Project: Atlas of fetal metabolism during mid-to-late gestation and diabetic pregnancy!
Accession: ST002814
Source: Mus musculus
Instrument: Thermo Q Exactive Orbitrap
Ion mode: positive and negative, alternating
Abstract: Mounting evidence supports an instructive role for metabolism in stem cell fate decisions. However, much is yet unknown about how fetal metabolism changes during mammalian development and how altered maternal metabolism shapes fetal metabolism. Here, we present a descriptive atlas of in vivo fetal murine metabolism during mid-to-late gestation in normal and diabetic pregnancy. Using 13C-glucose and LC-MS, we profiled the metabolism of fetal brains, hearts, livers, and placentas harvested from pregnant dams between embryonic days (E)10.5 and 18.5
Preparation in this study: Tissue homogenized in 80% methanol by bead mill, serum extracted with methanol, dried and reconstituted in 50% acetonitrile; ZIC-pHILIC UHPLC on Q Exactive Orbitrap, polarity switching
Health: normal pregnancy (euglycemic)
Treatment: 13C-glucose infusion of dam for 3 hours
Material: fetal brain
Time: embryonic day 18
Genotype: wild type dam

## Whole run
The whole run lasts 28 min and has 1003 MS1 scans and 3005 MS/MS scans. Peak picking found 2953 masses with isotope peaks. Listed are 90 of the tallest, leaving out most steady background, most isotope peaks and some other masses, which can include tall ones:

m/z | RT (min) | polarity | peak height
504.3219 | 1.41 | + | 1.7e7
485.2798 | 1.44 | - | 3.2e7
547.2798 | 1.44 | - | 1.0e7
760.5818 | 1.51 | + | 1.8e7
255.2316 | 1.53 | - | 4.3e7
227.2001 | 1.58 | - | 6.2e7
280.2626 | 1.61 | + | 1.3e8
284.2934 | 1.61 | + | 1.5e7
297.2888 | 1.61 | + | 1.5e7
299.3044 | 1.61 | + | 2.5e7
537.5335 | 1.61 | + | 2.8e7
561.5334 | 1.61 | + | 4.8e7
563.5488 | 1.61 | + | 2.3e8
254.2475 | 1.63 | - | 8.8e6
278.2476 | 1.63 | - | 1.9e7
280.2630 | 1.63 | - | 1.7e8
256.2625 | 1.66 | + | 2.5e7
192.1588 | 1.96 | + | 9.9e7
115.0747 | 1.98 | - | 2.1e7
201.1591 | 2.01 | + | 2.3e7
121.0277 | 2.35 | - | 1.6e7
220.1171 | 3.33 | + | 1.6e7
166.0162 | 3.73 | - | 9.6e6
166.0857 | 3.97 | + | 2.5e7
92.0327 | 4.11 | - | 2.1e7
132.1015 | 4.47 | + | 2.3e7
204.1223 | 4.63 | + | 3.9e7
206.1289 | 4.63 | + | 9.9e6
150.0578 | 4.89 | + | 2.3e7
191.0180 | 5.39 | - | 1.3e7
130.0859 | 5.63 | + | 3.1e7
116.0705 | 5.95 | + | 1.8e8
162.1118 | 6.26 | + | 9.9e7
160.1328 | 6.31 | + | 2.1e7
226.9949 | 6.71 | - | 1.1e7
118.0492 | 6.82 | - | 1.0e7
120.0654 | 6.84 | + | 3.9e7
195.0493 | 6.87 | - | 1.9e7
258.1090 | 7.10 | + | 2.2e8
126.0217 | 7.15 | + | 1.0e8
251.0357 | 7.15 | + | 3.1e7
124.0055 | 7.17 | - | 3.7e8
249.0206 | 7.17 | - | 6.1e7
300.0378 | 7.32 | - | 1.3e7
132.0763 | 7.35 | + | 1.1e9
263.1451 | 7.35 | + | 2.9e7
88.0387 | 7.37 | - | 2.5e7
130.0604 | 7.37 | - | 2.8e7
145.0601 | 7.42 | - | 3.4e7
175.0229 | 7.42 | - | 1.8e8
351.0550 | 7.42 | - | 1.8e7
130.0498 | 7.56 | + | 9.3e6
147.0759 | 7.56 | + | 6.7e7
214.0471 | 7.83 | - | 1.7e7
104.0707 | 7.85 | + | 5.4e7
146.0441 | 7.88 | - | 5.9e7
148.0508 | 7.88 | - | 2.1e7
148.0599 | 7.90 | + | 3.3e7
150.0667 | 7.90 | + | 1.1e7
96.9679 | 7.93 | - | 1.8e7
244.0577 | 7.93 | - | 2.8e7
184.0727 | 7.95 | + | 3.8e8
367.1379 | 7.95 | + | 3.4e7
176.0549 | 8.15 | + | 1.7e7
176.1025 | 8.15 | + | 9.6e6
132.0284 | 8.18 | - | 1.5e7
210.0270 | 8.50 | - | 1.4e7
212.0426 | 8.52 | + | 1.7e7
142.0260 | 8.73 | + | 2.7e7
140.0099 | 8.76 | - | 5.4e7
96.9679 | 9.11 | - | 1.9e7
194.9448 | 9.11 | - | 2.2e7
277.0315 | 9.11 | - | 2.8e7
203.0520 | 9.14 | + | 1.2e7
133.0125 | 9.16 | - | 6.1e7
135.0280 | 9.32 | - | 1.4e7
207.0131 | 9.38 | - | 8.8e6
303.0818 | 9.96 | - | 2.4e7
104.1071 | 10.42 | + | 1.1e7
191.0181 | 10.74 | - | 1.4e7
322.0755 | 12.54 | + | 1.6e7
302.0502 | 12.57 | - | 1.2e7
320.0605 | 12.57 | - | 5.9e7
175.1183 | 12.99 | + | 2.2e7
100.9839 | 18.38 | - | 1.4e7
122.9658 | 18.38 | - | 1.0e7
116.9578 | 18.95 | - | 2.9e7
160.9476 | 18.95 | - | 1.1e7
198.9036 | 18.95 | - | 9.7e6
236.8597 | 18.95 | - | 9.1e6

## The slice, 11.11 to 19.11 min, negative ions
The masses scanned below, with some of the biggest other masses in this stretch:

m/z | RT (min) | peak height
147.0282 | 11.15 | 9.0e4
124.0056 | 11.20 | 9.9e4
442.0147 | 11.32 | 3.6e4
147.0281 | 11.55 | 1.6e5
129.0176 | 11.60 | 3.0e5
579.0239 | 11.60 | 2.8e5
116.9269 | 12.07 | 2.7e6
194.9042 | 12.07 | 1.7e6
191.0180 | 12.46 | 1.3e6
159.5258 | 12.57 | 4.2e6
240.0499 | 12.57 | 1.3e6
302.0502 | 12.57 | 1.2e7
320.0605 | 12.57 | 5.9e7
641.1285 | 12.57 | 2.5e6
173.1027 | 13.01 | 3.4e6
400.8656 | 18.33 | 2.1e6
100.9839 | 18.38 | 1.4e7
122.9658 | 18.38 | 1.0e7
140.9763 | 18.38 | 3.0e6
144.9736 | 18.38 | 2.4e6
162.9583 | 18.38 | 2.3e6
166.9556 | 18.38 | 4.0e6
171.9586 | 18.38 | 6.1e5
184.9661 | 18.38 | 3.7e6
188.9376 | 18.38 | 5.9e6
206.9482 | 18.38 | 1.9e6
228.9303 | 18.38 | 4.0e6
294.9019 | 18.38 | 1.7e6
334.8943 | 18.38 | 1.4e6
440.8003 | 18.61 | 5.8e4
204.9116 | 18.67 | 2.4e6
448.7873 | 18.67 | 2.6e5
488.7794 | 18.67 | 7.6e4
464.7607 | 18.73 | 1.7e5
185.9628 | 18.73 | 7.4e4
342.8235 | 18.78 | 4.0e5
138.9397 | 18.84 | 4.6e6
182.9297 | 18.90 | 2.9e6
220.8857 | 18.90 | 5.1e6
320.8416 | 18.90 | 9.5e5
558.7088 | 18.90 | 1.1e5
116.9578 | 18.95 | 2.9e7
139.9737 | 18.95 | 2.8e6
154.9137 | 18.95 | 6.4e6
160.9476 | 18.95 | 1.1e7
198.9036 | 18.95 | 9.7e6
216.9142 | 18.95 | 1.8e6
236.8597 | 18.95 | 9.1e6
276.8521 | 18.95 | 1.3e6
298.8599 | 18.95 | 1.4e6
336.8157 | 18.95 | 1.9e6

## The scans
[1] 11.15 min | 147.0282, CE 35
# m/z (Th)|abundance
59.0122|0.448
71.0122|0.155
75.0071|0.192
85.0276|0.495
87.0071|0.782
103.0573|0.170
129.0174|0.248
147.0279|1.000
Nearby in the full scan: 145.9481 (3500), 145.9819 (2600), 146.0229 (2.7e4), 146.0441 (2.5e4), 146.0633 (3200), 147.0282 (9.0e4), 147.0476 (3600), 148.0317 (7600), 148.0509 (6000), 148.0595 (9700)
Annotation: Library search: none. No confident formula. Neutral losses: H2O to 129.0174, C2H4O2 to 87.0071.

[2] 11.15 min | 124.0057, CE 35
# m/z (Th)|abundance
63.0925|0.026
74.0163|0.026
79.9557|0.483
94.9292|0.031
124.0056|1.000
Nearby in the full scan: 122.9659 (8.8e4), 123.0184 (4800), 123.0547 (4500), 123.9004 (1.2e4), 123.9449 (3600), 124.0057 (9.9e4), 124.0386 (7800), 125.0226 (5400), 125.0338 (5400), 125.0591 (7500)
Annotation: Likely inorganic or metal-containing ion.

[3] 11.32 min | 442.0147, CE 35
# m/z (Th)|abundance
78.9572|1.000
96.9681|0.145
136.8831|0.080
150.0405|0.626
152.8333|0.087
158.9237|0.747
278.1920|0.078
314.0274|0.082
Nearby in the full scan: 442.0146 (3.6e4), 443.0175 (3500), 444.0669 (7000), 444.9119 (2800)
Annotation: Likely Guanosine diphosphate, Nc1nc(=O)c2ncn(C3OC(COP(=O)(O)OP(=O)(O)O)C(O)C3O)c2[nH]1 (C10H15N5O11P2, [M-H]-). Some main peaks are unassigned, so the spectrum may be mixed.

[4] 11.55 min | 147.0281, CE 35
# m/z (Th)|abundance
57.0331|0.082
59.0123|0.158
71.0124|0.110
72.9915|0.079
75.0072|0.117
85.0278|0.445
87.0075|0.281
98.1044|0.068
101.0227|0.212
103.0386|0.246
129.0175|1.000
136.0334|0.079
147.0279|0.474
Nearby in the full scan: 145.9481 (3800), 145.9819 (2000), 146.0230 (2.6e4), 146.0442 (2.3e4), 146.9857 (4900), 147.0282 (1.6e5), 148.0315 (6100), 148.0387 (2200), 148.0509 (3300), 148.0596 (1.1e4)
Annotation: Ion formula probably C5H7O5-. This scan alone may not settle the call.

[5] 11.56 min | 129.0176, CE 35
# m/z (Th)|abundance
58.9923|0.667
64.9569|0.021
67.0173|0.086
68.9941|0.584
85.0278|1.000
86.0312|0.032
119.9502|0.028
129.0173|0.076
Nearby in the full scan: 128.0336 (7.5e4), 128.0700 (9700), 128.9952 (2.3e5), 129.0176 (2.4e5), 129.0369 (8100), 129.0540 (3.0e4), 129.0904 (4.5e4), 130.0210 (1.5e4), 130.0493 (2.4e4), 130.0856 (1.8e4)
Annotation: Ion formula probably C5H5O4-. This ion alone may not settle the call. The spectrum may be mixed.

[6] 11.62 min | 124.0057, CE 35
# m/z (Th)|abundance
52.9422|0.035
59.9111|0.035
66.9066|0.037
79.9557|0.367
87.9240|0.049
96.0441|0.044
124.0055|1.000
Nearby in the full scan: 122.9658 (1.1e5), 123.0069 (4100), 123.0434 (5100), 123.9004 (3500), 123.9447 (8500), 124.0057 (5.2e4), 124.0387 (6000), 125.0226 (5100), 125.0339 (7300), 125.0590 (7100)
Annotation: Likely inorganic or metal-containing ion.

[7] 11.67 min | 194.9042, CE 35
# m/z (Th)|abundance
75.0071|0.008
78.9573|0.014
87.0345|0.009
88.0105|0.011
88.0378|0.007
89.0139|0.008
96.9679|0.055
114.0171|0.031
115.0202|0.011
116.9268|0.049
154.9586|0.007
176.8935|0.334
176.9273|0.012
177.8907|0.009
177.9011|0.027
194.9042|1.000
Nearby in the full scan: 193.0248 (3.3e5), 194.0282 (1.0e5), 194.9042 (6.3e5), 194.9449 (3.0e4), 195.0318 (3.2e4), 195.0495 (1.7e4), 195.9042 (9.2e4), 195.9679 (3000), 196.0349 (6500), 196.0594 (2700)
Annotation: Likely inorganic or metal-containing ion.

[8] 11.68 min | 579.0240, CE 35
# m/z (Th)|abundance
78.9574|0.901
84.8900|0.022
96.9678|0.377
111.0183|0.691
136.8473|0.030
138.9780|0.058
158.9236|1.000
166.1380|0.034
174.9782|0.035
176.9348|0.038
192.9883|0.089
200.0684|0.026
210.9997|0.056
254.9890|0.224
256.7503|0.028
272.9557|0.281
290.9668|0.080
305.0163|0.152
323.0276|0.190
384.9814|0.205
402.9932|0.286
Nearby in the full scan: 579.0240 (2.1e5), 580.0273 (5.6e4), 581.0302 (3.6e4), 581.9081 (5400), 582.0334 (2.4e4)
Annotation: [M-H]- of C15H22N2O18P2; probably Uridine 5'-diphosphoglucuronic acid, O=C(O)C1OC(OP(=O)(O)OP(=O)(O)OCC2OC(n3ccc(=O)[nH]c3=O)C(O)C2O)C(O)C(O)C1O or a near isomer. Some main peaks are unassigned, so the spectrum may be mixed.

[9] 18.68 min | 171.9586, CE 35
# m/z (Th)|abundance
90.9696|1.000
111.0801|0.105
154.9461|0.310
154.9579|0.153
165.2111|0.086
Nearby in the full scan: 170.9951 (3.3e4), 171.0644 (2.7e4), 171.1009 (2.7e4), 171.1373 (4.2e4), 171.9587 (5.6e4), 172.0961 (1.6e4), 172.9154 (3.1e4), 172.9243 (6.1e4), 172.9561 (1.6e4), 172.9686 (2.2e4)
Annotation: Likely inorganic or metal-containing ion.

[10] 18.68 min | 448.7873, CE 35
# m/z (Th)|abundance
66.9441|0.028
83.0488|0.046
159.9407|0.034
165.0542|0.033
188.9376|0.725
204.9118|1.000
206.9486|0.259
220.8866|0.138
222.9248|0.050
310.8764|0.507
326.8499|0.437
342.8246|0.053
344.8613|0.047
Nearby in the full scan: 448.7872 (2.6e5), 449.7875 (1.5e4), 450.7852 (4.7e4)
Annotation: Likely inorganic or metal-containing ion.

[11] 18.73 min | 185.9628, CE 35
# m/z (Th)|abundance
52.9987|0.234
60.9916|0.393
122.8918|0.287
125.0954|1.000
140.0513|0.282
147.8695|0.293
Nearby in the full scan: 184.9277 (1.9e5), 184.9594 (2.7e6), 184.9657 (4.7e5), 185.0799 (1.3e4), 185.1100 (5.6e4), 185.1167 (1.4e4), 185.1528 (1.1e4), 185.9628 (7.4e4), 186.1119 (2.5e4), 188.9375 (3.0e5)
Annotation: Likely inorganic or metal-containing ion. This scan alone may not settle the call.

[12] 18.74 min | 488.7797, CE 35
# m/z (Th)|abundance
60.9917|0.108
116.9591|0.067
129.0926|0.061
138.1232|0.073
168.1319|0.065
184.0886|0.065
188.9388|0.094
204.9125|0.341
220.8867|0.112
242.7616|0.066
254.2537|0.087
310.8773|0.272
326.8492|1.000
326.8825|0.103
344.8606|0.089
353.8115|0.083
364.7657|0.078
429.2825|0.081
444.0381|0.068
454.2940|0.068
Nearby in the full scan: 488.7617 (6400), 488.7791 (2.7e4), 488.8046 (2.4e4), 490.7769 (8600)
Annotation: Likely inorganic or metal-containing ion. The spectrum may be mixed.

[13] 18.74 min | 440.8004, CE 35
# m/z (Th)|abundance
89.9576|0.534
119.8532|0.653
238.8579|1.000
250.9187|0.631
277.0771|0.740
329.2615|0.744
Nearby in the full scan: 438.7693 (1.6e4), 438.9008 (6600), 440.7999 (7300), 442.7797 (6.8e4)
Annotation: Likely inorganic or metal-containing ion.

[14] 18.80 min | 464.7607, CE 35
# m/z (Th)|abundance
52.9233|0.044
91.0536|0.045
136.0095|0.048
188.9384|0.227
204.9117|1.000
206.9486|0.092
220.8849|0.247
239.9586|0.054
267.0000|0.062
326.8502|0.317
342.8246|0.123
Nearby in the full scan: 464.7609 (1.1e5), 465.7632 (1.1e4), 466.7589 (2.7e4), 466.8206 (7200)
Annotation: Likely inorganic or metal-containing ion.

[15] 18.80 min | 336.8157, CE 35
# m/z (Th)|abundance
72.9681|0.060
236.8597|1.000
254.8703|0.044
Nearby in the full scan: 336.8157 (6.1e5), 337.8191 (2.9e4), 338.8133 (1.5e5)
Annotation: Likely inorganic or metal-containing ion.

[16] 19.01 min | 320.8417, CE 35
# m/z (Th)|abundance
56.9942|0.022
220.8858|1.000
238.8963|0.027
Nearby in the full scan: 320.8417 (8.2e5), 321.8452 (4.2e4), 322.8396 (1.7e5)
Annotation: Likely inorganic or metal-containing ion.

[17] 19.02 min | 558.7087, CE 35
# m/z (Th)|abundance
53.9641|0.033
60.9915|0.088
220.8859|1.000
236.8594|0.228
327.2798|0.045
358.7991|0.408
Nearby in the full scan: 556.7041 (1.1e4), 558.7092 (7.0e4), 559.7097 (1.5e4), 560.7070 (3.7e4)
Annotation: Likely inorganic or metal-containing ion.

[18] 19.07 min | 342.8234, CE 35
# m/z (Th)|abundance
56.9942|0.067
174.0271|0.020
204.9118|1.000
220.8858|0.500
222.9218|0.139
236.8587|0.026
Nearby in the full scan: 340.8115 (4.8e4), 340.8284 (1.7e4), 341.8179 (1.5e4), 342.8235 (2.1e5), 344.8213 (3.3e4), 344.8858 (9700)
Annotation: Likely inorganic or metal-containing ion.

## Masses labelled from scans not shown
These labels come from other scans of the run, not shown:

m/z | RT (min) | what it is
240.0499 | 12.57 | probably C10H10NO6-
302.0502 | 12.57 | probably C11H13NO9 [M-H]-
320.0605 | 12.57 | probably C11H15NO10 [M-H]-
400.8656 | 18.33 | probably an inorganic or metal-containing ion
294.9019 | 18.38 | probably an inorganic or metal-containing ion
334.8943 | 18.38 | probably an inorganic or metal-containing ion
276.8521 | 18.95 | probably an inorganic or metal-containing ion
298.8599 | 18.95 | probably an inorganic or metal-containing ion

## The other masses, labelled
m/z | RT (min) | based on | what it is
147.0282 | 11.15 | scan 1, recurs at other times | not assigned (perhaps background, or a peak's tail)
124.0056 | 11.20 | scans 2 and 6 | probably an inorganic or metal-containing ion
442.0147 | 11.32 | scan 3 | likely Guanosine diphosphate, C10H15N5O11P2 [M-H]- (the spectrum may be mixed)
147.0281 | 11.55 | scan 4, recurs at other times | tentatively C5H7O5- (perhaps background, or a peak's tail)
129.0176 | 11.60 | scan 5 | tentatively C5H5O4- (the spectrum may be mixed)
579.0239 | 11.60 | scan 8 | likely Uridine 5'-diphosphoglucuronic acid or an isomer, C15H22N2O18P2 [M-H]- (the spectrum may be mixed)
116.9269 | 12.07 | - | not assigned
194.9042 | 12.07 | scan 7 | probably an inorganic or metal-containing ion
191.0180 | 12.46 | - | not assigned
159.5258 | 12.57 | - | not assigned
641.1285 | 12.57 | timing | probably [2M-H]- of the molecule that gives 320.0605 (C11H15NO10)
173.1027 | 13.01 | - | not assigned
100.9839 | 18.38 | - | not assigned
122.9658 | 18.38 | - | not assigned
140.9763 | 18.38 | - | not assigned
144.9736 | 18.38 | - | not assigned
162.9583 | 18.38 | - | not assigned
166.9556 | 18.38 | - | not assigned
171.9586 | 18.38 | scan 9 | probably an inorganic or metal-containing ion
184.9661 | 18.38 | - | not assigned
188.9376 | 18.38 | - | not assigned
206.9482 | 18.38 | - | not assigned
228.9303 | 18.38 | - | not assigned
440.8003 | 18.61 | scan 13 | probably an inorganic or metal-containing ion
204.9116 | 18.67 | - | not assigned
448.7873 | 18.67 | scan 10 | probably an inorganic or metal-containing ion
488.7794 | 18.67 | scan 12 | probably an inorganic or metal-containing ion
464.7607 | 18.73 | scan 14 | probably an inorganic or metal-containing ion
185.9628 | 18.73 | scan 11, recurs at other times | probably an inorganic or metal-containing ion (perhaps background, or a peak's tail)
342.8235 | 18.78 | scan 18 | probably an inorganic or metal-containing ion
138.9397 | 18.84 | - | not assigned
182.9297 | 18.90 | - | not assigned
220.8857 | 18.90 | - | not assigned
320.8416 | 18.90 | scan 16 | probably an inorganic or metal-containing ion
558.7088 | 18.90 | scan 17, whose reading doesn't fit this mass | not assigned
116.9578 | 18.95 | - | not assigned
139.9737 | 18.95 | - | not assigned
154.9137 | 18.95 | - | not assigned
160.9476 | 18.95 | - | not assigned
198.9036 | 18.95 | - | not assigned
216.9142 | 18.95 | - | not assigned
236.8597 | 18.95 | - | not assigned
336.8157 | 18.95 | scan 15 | probably an inorganic or metal-containing ion

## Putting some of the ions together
- At 12.57 min, 2 masses probably come from one molecule, C11H15NO10: 320.0605 [M-H]- and 641.1285 [2M-H]-.